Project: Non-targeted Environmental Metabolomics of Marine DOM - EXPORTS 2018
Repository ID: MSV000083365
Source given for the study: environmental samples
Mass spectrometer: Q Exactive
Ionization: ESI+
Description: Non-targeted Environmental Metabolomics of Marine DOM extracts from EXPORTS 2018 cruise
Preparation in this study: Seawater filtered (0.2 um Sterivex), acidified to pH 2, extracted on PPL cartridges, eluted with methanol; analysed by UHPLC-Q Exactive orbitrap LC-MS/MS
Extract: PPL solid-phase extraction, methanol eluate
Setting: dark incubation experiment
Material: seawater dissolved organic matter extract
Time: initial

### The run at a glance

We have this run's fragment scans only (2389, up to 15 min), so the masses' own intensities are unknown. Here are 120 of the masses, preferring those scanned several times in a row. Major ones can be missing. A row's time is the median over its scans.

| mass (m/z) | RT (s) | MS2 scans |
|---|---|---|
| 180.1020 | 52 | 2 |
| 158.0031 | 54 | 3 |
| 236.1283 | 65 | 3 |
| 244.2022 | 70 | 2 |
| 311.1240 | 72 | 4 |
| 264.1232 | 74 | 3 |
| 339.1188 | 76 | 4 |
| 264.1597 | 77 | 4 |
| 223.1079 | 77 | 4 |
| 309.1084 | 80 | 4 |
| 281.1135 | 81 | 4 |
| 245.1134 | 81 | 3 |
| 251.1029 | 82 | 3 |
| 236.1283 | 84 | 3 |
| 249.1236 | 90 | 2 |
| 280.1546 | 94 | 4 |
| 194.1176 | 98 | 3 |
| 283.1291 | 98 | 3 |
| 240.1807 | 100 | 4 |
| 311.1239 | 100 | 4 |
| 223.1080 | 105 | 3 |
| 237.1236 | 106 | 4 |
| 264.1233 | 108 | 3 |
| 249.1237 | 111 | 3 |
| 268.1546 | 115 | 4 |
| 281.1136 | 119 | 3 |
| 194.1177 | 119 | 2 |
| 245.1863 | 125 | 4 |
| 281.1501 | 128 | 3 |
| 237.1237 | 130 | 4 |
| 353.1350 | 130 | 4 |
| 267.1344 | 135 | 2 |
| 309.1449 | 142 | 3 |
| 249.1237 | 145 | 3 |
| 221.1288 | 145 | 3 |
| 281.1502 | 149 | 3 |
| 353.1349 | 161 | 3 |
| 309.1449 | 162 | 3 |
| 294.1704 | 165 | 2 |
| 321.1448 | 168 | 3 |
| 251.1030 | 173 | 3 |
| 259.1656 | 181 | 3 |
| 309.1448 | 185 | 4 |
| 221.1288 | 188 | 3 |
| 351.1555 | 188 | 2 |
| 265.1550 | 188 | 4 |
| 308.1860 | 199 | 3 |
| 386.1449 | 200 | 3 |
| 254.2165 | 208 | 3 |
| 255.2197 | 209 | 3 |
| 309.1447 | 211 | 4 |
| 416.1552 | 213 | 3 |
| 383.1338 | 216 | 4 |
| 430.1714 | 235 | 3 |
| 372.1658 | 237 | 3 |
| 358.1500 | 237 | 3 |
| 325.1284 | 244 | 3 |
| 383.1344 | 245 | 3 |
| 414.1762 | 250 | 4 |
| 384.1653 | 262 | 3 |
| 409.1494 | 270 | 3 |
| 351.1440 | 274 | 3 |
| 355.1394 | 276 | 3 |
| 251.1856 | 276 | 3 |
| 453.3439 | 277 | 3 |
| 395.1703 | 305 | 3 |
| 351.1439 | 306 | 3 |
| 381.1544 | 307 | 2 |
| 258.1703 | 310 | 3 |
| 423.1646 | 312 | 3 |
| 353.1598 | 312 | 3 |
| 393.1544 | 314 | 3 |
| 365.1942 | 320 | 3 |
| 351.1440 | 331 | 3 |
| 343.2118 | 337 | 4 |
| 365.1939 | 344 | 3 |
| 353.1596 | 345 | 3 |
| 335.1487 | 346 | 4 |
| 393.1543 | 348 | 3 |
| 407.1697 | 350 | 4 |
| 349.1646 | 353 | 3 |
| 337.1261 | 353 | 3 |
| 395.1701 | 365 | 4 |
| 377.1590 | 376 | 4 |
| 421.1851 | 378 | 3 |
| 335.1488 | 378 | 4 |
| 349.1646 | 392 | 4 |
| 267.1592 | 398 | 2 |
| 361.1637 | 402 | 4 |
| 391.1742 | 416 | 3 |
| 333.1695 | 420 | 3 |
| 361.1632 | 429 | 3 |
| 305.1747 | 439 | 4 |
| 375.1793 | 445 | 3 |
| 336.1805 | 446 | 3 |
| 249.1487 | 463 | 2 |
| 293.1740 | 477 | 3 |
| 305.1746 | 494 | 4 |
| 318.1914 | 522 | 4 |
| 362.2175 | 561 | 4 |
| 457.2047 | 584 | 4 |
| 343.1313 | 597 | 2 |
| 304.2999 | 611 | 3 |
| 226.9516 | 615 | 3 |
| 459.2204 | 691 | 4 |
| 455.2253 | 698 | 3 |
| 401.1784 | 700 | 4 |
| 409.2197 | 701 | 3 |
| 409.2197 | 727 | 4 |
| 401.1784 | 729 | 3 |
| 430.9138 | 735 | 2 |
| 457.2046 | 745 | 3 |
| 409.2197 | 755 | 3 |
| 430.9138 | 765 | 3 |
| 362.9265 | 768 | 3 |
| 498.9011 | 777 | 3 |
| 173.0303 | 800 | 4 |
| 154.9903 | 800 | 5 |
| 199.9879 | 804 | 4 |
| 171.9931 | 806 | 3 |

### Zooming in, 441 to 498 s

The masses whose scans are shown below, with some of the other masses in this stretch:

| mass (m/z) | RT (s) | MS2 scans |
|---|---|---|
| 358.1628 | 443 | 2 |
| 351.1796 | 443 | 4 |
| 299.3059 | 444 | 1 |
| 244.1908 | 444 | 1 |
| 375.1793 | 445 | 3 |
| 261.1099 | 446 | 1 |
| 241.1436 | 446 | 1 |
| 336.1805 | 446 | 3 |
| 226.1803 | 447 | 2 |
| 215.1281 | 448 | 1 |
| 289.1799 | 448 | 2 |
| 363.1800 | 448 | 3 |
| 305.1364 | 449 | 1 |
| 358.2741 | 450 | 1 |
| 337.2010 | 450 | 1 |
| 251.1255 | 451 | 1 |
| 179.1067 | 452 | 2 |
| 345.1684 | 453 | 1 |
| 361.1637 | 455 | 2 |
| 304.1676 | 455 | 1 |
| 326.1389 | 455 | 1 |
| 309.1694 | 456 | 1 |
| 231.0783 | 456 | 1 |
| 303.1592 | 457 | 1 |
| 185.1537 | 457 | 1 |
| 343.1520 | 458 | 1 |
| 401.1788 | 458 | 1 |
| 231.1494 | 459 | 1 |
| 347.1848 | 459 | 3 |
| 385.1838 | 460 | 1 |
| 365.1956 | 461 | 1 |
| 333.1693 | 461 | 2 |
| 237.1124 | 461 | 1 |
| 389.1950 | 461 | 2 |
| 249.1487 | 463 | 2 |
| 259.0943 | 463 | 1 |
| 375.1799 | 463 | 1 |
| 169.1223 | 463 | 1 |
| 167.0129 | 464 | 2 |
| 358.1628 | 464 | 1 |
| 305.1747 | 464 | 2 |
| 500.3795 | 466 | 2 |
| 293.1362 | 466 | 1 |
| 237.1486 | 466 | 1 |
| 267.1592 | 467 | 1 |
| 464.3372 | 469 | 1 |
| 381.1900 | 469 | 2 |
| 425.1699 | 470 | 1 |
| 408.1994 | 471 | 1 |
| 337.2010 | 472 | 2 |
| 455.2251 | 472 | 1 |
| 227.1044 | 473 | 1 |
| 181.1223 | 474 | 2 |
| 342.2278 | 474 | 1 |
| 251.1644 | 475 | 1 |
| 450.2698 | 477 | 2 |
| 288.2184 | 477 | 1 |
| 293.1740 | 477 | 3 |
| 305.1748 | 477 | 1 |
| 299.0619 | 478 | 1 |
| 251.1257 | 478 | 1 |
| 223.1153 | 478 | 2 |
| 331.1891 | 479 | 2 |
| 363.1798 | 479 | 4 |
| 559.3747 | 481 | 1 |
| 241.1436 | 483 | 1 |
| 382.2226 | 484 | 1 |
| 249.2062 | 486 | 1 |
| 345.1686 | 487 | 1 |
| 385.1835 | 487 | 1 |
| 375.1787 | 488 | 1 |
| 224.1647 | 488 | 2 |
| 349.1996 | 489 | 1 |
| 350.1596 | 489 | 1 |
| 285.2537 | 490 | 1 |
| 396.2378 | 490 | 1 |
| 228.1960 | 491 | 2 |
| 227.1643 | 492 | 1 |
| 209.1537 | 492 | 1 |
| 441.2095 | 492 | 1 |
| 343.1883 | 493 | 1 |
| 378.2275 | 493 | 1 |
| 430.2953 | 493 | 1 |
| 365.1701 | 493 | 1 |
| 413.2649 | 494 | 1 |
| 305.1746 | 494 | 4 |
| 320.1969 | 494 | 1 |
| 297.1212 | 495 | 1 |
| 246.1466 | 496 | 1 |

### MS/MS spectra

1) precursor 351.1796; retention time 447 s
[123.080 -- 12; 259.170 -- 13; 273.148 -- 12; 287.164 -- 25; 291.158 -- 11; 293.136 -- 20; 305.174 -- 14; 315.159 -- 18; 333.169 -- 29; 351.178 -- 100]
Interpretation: Precursor loses H2O to 333.169, 2 H2O to 315.159, CH2O2 to 305.174, CH2O2 + H2O to 287.164.

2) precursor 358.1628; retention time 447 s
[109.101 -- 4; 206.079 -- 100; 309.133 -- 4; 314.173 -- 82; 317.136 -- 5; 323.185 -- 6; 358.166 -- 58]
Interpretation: Likely formula C18H25NO5 ([M+Na]+, ion C18H25NNaO5+).
Fragment ions: 109.101 C8H13+; 206.079 C9H13NNaO3+; 314.173 C17H25NNaO3+; 317.136 C16H22NaO5+; 358.166 precursor

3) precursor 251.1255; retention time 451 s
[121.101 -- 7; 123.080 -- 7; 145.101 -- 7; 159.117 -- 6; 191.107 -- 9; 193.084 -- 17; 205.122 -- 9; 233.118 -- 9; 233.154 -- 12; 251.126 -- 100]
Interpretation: Likely formula C12H20O4 ([M+Na]+, ion C12H20NaO4+).
Fragment ions: 121.101 C9H13+; 145.101 C11H13+; 159.117 C12H15+; 191.107 C12H15O2+; 193.084 C9H14NaO3+; 251.126 precursor

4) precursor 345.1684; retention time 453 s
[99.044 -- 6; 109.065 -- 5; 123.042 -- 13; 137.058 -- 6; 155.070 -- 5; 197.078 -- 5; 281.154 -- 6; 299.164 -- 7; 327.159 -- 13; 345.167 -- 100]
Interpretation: Precursor loses H2O to 327.159, CH2O2 to 299.164. By mass alone: 155.070 C8H11O3+, 109.065 C7H9O+, 99.044 C5H7O2+.

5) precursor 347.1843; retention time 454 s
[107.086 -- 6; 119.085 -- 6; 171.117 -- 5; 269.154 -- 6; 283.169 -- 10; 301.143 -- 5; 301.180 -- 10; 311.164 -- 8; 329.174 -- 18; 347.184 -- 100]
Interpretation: Tentative composition C20H27O5+. A better scan would help confirm this.
Fragment ions: 107.086 C8H11+; 119.085 C9H11+; 171.117 C13H15+; 269.154 C18H21O2+; 283.169 C19H23O2+; 301.143 C18H21O4+; 301.180 C19H25O3+; 311.164 C20H23O3+; 329.174 C20H25O4+; 347.184 precursor

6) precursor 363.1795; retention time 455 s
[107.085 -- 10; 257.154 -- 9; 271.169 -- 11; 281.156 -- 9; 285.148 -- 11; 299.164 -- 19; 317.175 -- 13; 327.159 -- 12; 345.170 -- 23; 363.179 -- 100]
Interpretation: Tentative composition C20H27O6+.
Fragment ions: 107.085 C8H11+; 257.154 C17H21O2+; 271.169 C18H23O2+; 285.148 C18H21O3+; 299.164 C19H23O3+; 317.175 C19H25O4+; 327.159 C20H23O4+; 345.170 C20H25O5+; 363.179 precursor

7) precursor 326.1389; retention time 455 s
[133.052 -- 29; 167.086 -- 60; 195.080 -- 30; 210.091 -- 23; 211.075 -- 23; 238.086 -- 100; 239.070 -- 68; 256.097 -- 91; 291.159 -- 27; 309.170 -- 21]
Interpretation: Tentative composition C19H20NO4+.
Fragment ions: 133.052 C8H7NO+•; 167.086 C13H11+; 195.080 C14H11O+; 210.091 C14H12NO+; 211.075 C14H11O2+; 238.086 C15H12NO2+; 239.070 C15H11O3+; 256.097 C15H14NO3+

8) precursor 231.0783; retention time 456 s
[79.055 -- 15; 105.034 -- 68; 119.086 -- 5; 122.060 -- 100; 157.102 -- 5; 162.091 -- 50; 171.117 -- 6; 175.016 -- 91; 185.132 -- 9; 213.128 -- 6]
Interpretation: Precursor loses C4H8 to 175.016. By mass alone: 122.060 C7H8NO+, 119.086 C9H11+, 79.055 C6H7+.

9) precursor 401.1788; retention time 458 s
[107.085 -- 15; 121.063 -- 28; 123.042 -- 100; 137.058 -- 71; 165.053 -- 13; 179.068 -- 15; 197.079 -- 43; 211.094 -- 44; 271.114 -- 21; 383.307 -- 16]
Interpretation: Likely formula C17H30O9 ([M+Na]+, ion C17H30NaO9+). A better scan would help confirm this.
Fragment ions: 107.085 C8H11+; 121.063 C6H10NaO+; 123.042 C5H8NaO2+; 137.058 C6H10NaO2+; 165.053 C7H10NaO3+; 179.068 C8H12NaO3+; 197.079 C8H14NaO4+; 211.094 C9H16NaO4+

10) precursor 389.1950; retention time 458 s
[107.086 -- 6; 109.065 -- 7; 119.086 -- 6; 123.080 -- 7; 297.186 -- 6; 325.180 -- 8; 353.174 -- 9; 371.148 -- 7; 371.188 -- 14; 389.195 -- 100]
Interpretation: Composition C22H29O6+; not identified further. A better scan would help confirm this.
Fragment ions: 107.086 C8H11+; 109.065 C7H9O+; 119.086 C9H11+; 297.186 C20H25O2+; 325.180 C21H25O3+; 353.174 C22H25O4+; 389.195 precursor

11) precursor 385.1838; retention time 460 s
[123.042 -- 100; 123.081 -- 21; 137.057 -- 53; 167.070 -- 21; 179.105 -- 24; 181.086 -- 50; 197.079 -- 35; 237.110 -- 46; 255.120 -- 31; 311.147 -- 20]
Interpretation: Tentative composition C17H30NaO8+.
Fragment ions: 123.042 C5H8NaO2+; 137.057 C6H10NaO2+; 167.070 C9H11O3+; 179.105 C9H16NaO2+; 181.086 C10H13O3+; 197.079 C8H14NaO4+; 237.110 C11H18NaO4+; 255.120 C11H20NaO5+; 311.147 C14H24NaO6+

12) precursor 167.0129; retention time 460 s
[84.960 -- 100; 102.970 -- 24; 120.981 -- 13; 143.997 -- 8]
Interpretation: Likely inorganic or metal-containing ion.

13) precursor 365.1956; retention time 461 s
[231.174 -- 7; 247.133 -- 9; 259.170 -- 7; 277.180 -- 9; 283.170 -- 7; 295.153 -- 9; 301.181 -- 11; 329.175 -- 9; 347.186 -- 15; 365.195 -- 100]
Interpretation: Likely formula C20H28O6 ([M+H]+, ion C20H29O6+).
Fragment ions: 231.174 C16H23O+; 247.133 C15H19O3+; 259.170 C17H23O2+; 277.180 C17H25O3+; 283.170 C19H23O2+; 301.181 C19H25O3+; 329.175 C20H25O4+; 347.186 C20H27O5+; 365.195 precursor

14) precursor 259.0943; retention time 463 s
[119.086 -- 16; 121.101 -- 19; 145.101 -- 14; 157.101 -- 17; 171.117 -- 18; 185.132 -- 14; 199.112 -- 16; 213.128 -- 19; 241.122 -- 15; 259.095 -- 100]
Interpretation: Likely formula C13H16O4 ([M+Na]+, ion C13H16NaO4+).
Fragment ions: 119.086 C9H11+; 121.101 C9H13+; 145.101 C11H13+; 157.101 C12H13+; 259.095 precursor

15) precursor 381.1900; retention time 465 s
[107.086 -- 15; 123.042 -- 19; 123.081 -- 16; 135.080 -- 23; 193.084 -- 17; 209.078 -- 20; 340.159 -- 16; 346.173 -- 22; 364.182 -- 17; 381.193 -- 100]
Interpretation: Tentative composition C20H29O7+. A better scan would help confirm this.
Fragment ions: 107.086 C8H11+; 135.080 C9H11O+; 381.193 precursor

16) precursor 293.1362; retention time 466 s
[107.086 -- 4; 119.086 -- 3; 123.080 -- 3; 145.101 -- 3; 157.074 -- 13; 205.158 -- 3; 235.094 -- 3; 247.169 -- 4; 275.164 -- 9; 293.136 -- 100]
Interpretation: Tentative composition C14H22NaO5+. A better scan would help confirm this.
Fragment ions: 107.086 C8H11+; 119.086 C9H11+; 145.101 C11H13+; 235.094 C11H16NaO4+; 293.136 precursor

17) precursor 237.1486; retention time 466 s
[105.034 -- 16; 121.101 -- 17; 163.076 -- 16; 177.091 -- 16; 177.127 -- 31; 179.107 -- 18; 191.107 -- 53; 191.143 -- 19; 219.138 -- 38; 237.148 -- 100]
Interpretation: Likely formula C14H20O3 ([M+H]+, ion C14H21O3+). A better scan would help confirm this.
Fragment ions: 105.034 C7H5O+; 121.101 C9H13+; 163.076 C10H11O2+; 177.091 C11H13O2+; 177.127 C12H17O+; 179.107 C11H15O2+; 191.107 C12H15O2+; 191.143 C13H19O+; 219.138 C14H19O2+; 237.148 precursor

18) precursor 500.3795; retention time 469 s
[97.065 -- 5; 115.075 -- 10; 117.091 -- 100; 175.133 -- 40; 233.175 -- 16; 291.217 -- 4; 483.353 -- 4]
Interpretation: Likely PPG (8), CC(O)COC(C)COC(C)COC(C)COC(C)COC(C)COC(C)COC(C)CO (C24H50O9, [M+NH4]+). Class: Organooxygen compounds.
Fragment ions: 97.065 C6H9O+; 115.075 C6H11O2+; 117.091 C6H13O2+; 175.133 C9H19O3+; 233.175 C12H25O4+; 483.353 C24H51O9+
Structure candidates for C24H50O9 [M+NH4]+, most likely first: PPG (8), CC(O)COC(C)COC(C)COC(C)COC(C)COC(C)COC(C)COC(C)CO, p=0.75; OCCCOCCCOCCCOCCCOCCCOCCCOCCCOCCCO, p=0.05; CC(O)COC(C)COC(C)COC(C)COCC(C)OCC(C)OCC(C)OCC(C)O, p=0.04; none of these, p=0.16

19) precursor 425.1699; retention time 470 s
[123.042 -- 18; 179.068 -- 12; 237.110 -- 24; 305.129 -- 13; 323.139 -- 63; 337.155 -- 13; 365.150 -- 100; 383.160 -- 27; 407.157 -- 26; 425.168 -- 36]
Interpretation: Tentative composition C23H25N2O6+. A better scan would help confirm this.
Fragment ions: 305.129 C19H17N2O2+; 323.139 C19H19N2O3+; 337.155 C20H21N2O3+; 365.150 C21H21N2O4+; 383.160 C21H23N2O5+; 425.168 precursor

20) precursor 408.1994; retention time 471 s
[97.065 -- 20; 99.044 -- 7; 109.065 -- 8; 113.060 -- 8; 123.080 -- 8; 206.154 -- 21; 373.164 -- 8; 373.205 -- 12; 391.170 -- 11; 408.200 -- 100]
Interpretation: Likely formula C19H31NO7 ([M+Na]+, ion C19H31NNaO7+). Another ion of the same compound would help confirm this.
Fragment ions: 97.065 C6H9O+; 99.044 C5H7O2+; 109.065 C7H9O+; 113.060 C6H9O2+; 206.154 C13H20NO+; 408.200 precursor

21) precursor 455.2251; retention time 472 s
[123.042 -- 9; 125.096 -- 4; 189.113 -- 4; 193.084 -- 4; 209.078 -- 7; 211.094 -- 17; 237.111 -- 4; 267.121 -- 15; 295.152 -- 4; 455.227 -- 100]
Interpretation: Tentative composition C21H36NaO9+.
Fragment ions: 123.042 C5H8NaO2+; 125.096 C8H13O+; 189.113 C9H17O4+; 193.084 C9H14NaO3+; 209.078 C9H14NaO4+; 211.094 C9H16NaO4+; 237.111 C11H18NaO4+; 267.121 C12H20NaO5+; 295.152 C14H24NaO5+; 455.227 precursor

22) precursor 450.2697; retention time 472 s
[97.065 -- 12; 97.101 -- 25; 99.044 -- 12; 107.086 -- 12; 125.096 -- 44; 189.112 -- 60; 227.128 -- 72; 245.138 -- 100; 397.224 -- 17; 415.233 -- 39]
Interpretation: Tentative composition C21H40NO9+.
Fragment ions: 97.065 C6H9O+; 97.101 C7H13+; 99.044 C5H7O2+; 107.086 C8H11+; 125.096 C8H13O+; 189.112 C9H17O4+; 227.128 C12H19O4+; 245.138 C12H21O5+; 415.233 C21H35O8+

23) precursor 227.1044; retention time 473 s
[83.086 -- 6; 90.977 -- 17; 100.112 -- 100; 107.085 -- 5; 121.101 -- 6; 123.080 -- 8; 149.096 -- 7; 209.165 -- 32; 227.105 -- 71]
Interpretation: Composition C13H16NaO2+; not identified further. Another ion of the same compound would help confirm this. Much of the strong signal is not assigned to this ion.

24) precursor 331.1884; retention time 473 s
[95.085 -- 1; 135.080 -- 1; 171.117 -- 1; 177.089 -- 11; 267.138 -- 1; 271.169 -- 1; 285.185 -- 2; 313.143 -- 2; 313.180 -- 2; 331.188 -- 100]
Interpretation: Tentative composition C18H28NaO4+. A better scan would help confirm this.
Fragment ions: 95.085 C7H11+; 135.080 C9H11O+; 171.117 C13H15+; 177.089 C9H14NaO2+; 271.169 C18H23O2+; 331.188 precursor

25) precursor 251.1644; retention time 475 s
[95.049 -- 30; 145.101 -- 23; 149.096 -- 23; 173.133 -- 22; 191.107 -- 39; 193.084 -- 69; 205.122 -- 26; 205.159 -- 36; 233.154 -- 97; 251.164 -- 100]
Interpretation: Likely formula C15H22O3 ([M+H]+, ion C15H23O3+).
Fragment ions: 95.049 C6H7O+; 145.101 C11H13+; 149.096 C10H13O+; 173.133 C13H17+; 191.107 C12H15O2+; 205.122 C13H17O2+; 205.159 C14H21O+; 233.154 C15H21O2+; 251.164 precursor

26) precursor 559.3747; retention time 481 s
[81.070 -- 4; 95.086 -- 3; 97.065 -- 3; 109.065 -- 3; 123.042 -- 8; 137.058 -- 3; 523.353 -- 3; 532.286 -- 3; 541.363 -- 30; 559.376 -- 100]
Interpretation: Tentative composition C32H51N2O6+. A better scan would help confirm this.
Fragment ions: 81.070 C6H9+; 95.086 C7H11+; 97.065 C6H9O+; 109.065 C7H9O+; 523.353 C32H47N2O4+; 541.363 C32H49N2O5+; 559.376 precursor

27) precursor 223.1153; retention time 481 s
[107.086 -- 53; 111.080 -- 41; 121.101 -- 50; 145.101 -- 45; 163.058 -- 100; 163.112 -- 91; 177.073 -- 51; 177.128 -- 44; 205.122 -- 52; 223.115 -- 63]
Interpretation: Tentative composition C13H19OS+.
Fragment ions: 107.086 C8H11+; 111.080 C7H11O+; 121.101 C9H13+; 145.101 C11H13+; 163.058 C10H11S+; 163.112 C11H15O+; 177.073 C11H13S+; 177.128 C12H17O+; 223.115 precursor

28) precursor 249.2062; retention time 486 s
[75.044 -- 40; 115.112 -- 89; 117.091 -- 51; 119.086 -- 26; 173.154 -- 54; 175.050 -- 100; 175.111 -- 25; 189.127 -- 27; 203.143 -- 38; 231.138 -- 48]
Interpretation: Tentative composition C13H29O4+.

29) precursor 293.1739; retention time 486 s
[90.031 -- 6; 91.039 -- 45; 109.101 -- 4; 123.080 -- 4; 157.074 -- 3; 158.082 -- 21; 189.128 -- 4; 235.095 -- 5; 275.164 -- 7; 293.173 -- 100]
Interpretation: Precursor loses H2O to 275.164. By mass alone: 109.101 C8H13+, 91.039 C3H7O3+.

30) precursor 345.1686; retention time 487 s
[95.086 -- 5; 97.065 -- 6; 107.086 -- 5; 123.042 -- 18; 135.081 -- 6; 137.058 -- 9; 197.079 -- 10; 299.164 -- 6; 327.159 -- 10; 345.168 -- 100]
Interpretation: Tentative composition C20H25O5+.
Fragment ions: 95.086 C7H11+; 97.065 C6H9O+; 107.086 C8H11+; 135.081 C9H11O+; 299.164 C19H23O3+; 327.159 C20H23O4+; 345.168 precursor

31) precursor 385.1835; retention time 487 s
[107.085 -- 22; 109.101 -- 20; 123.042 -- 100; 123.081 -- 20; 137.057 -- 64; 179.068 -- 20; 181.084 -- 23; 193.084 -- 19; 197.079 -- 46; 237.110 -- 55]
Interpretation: Tentative composition C17H30NaO8+.
Fragment ions: 107.085 C8H11+; 109.101 C8H13+; 123.042 C5H8NaO2+; 137.057 C6H10NaO2+; 179.068 C8H12NaO3+; 181.084 C8H14NaO3+; 193.084 C9H14NaO3+; 197.079 C8H14NaO4+; 237.110 C11H18NaO4+

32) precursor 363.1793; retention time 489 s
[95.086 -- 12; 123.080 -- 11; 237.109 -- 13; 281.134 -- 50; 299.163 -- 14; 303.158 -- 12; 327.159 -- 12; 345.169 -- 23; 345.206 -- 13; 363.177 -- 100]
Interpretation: Precursor loses H2O to 345.169, 2 H2O to 327.159, C2H4O2 to 303.158, CH2O2 + H2O to 299.163. By mass alone: 95.086 C7H11+.

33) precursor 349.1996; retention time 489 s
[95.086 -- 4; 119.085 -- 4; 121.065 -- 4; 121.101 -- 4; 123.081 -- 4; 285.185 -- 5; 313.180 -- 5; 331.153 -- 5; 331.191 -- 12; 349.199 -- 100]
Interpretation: Likely formula C20H28O5 ([M+H]+, ion C20H29O5+).
Fragment ions: 95.086 C7H11+; 119.085 C9H11+; 121.065 C8H9O+; 121.101 C9H13+; 285.185 C19H25O2+; 313.180 C20H25O3+; 331.191 C20H27O4+; 349.199 precursor

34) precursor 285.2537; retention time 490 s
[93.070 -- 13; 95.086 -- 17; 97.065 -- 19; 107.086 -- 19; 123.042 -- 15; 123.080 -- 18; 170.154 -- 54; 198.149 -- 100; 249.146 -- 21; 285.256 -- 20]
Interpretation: Likely formula C16H32N2O2 ([M+H]+, ion C16H33N2O2+). A better scan would help confirm this.
Fragment ions: 93.070 C7H9+; 95.086 C7H11+; 97.065 C6H9O+; 107.086 C8H11+; 170.154 C10H20NO+; 198.149 C11H20NO2+; 285.256 precursor

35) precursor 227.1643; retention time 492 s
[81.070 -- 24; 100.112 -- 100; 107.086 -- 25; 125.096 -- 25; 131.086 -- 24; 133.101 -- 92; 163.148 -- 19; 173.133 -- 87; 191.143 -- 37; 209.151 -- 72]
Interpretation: Likely formula C13H22O3 ([M+H]+, ion C13H23O3+).
Fragment ions: 81.070 C6H9+; 107.086 C8H11+; 125.096 C8H13O+; 131.086 C10H11+; 133.101 C10H13+; 163.148 C12H19+; 173.133 C13H17+; 191.143 C13H19O+
Structure candidates for C13H22O3 [M+H]+, most likely first: tridecane-2,7,12-trione, CC(=O)CCCCC(=O)CCCCC(C)=O, p=0.21; none of these, p=0.79

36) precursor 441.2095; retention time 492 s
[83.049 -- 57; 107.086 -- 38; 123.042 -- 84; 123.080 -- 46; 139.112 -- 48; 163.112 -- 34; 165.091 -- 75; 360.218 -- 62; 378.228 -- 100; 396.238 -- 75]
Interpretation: Likely formula C20H34O9 ([M+Na]+, ion C20H34NaO9+). A better scan would help confirm this.
Fragment ions: 83.049 C5H7O+; 107.086 C8H11+; 123.042 C5H8NaO2+; 139.112 C9H15O+; 163.112 C11H15O+; 165.091 C10H13O2+

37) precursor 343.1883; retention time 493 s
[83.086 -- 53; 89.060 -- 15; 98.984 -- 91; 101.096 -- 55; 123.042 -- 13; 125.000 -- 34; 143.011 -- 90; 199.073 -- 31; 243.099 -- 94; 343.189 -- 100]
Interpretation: [M+H]+ of C14H31O7P; best candidate, uncertain: bis(2-butoxyethyl) 2-hydroxyethyl phosphate, CCCCOCCOP(=O)(OCCO)OCCOCCCC. Class: Organic phosphoric acids and derivatives.
Fragment ions: 83.086 C6H11+; 89.060 C4H9O2+; 98.984 H4O4P+; 101.096 C6H13O+; 125.000 C2H6O4P+; 143.011 C2H8O5P+; 199.073 C6H16O5P+; 243.099 C8H20O6P+; 343.189 precursor
Structure candidates for C14H31O7P [M+H]+, most likely first: bis(2-butoxyethyl) 2-hydroxyethyl phosphate, CCCCOCCOP(=O)(OCCO)OCCOCCCC, p=0.60; CCCCOCCOCCOP(=O)(O)OCCOCCCC (in silico), p=0.05; none of these, p=0.35

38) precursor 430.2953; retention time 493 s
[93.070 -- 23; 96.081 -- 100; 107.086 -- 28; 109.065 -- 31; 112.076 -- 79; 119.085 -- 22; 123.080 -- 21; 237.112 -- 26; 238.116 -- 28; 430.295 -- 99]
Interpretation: Composition C26H40NO4+; not identified further. A better scan would help confirm this.
Fragment ions: 93.070 C7H9+; 96.081 C6H10N+; 107.086 C8H11+; 109.065 C7H9O+; 112.076 C6H10NO+; 119.085 C9H11+; 237.112 C13H17O4+; 430.295 precursor

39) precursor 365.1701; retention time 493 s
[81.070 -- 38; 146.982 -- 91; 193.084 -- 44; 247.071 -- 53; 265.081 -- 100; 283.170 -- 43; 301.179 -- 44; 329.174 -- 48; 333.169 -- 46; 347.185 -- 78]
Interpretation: Elutes with scan 37, and the two masses fit one molecule, C14H31O7P, as [M+H]+ there and [M+Na]+ here. So this ion is probably C14H31NaO7P+.
Fragment ions: 81.070 C6H9+; 146.982 C2H5NaO4P+; 247.071 C8H17NaO5P+; 265.081 C8H19NaO6P+; 329.174 C13H30O7P+
Structure candidates for C14H31O7P [M+Na]+, most likely first: bis(2-butoxyethyl) 2-hydroxyethyl phosphate, CCCCOCCOP(=O)(OCCO)OCCOCCCC, p=0.18; none of these, p=0.82

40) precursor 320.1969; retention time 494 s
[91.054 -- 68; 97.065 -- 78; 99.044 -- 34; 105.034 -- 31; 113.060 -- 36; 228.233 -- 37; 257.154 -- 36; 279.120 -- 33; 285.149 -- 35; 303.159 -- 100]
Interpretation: By mass alone: 113.060 C6H9O2+, 99.044 C5H7O2+, 97.065 C6H9O+, 91.054 C7H7+. Commonly read as 91.054 (benzyl or tropylium), though other structures fit.

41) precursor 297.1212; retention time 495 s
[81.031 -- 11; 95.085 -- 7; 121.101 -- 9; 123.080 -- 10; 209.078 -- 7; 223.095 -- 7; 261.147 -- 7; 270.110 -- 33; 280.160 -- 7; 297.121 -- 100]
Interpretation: Likely formula C15H18N2O3 ([M+Na]+, ion C15H18N2NaO3+). A better scan would help confirm this.
Fragment ions: 81.031 C3H6NaO+; 95.085 C7H11+; 121.101 C9H13+; 270.110 C14H17NNaO3+; 297.121 precursor

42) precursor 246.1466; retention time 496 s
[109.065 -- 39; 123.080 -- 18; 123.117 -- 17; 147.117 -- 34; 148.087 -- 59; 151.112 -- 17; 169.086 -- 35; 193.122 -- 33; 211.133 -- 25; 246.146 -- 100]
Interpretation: Tentative composition C13H21NNaO2+.
Fragment ions: 109.065 C7H9O+; 123.117 C9H15+; 147.117 C11H15+; 151.112 C10H15O+; 193.122 C12H17O2+; 246.146 precursor

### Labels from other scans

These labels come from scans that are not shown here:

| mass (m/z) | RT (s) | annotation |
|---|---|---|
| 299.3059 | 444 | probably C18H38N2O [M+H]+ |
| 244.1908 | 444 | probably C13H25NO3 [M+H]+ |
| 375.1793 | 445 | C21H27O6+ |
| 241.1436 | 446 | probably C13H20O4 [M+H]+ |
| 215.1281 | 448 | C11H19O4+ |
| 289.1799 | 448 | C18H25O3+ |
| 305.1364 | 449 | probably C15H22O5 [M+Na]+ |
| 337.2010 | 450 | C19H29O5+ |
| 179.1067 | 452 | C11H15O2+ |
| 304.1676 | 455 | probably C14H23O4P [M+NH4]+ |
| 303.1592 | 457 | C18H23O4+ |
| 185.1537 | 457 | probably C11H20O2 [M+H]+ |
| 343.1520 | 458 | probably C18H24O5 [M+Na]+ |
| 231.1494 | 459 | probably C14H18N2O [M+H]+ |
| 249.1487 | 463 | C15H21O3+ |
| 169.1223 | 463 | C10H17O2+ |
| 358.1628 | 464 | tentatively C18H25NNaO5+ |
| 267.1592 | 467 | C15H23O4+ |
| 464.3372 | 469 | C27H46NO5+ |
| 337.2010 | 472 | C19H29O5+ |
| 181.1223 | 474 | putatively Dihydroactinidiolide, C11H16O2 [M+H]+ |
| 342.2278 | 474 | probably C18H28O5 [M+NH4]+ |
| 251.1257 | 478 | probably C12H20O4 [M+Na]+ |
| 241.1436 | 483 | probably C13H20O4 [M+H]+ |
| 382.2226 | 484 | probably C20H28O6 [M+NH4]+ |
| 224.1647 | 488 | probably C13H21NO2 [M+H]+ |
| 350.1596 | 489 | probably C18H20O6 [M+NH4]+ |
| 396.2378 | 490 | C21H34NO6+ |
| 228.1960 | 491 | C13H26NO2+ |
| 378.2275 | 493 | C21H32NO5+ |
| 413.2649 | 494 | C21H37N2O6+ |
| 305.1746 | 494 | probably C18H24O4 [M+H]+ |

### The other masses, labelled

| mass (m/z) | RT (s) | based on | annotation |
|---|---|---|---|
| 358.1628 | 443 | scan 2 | probably C18H25NO5 [M+Na]+ |
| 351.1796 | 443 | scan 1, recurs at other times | not assigned (perhaps background, or a peak's tail) |
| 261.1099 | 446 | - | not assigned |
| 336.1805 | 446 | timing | probably [M+H]+ of the molecule that gives 358.1628 (C18H25NO5) |
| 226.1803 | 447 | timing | probably [M+H-H2O]+ of the molecule that gives 244.1908 (C13H25NO3) |
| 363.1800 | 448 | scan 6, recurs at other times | tentatively C20H27O6+ (perhaps background, or a peak's tail) |
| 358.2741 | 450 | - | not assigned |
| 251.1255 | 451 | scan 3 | probably C12H20O4 [M+Na]+ |
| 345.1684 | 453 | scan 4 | not assigned |
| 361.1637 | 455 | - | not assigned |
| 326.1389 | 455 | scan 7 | tentatively C19H20NO4+ |
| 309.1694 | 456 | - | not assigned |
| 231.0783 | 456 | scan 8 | not assigned |
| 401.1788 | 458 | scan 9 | probably C17H30O9 [M+Na]+ |
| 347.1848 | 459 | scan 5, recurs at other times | tentatively C20H27O5+ (perhaps background, or a peak's tail) |
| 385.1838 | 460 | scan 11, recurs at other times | tentatively C17H30NaO8+ (perhaps background, or a peak's tail) |
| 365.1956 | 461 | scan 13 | probably C20H28O6 [M+H]+ |
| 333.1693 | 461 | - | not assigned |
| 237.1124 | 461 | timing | probably [M+H]+ of the molecule that gives 259.0943 (C13H16O4) |
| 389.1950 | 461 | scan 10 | probably C22H29O6+ |
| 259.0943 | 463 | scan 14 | probably C13H16O4 [M+Na]+ |
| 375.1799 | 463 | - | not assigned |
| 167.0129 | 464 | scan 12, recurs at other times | probably an inorganic or metal-containing ion (perhaps background, or a peak's tail) |
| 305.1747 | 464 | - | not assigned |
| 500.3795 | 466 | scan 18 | likely PPG (8), C24H50O9 [M+NH4]+, usually a lab contaminant |
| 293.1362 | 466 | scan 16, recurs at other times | tentatively C14H22NaO5+ (perhaps background, or a peak's tail) |
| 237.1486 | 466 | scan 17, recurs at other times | probably C14H20O3 [M+H]+ (perhaps background, or a peak's tail) |
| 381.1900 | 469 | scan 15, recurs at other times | tentatively C20H29O7+ (perhaps background, or a peak's tail) |
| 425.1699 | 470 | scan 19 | tentatively C23H25N2O6+ |
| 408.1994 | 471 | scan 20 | probably C19H31NO7 [M+Na]+ |
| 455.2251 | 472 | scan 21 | tentatively C21H36NaO9+ |
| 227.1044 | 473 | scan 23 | probably C13H16NaO2+ (the spectrum may be mixed) |
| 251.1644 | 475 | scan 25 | probably C15H22O3 [M+H]+ |
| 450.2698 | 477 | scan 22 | tentatively C21H40NO9+ |
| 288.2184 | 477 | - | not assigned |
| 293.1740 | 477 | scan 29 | not assigned |
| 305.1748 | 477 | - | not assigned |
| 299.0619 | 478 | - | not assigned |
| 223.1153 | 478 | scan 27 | tentatively C13H19OS+ |
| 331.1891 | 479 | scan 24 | tentatively C18H28NaO4+ |
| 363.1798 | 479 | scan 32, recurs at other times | not assigned (perhaps background, or a peak's tail) |
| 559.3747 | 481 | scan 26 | tentatively C32H51N2O6+ |
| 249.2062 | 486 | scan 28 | tentatively C13H29O4+ |
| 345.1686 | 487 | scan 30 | tentatively C20H25O5+ |
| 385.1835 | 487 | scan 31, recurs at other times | tentatively C17H30NaO8+ (perhaps background, or a peak's tail) |
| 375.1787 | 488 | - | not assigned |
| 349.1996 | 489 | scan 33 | probably C20H28O5 [M+H]+ |
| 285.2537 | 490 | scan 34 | probably C16H32N2O2 [M+H]+ |
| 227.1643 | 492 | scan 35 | probably C13H22O3 [M+H]+ |
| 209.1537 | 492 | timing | probably [M+H-H2O]+ of the molecule that gives 227.1643 (C13H22O3) |
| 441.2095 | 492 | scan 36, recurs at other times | probably C20H34O9 [M+Na]+ (perhaps background, or a peak's tail) |
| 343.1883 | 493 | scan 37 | tentatively bis(2-butoxyethyl) 2-hydroxyethyl phosphate, C14H31O7P [M+H]+, usually a lab contaminant |
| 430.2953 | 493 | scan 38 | probably C26H40NO4+ |
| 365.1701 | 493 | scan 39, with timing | probably [M+Na]+ of the molecule that gives 343.1883 (tentatively bis(2-butoxyethyl) 2-hydroxyethyl phosphate), usually a lab contaminant |
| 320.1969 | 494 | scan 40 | not assigned |
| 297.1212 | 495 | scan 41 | probably C15H18N2O3 [M+Na]+ |
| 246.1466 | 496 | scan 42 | tentatively C13H21NNaO2+ |

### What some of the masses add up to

- At 443 s, 2 masses probably come from one molecule, C18H25NO5: 358.1628 [M+Na]+ and 336.1805 [M+H]+.
- At 444 s, 2 masses probably come from one molecule, C13H25NO3: 244.1908 [M+H]+ and 226.1803 [M+H-H2O]+.
- At 463 s, 2 masses probably come from one molecule, C13H16O4: 259.0943 [M+Na]+ and 237.1124 [M+H]+.
- At 492 s, 2 masses probably come from one molecule, C13H22O3: 227.1643 [M+H]+ and 209.1537 [M+H-H2O]+.
- At 493 s, 2 masses probably come from one molecule, tentatively bis(2-butoxyethyl) 2-hydroxyethyl phosphate (C14H31O7P), usually a lab contaminant: 343.1883 [M+H]+ and 365.1701 [M+Na]+.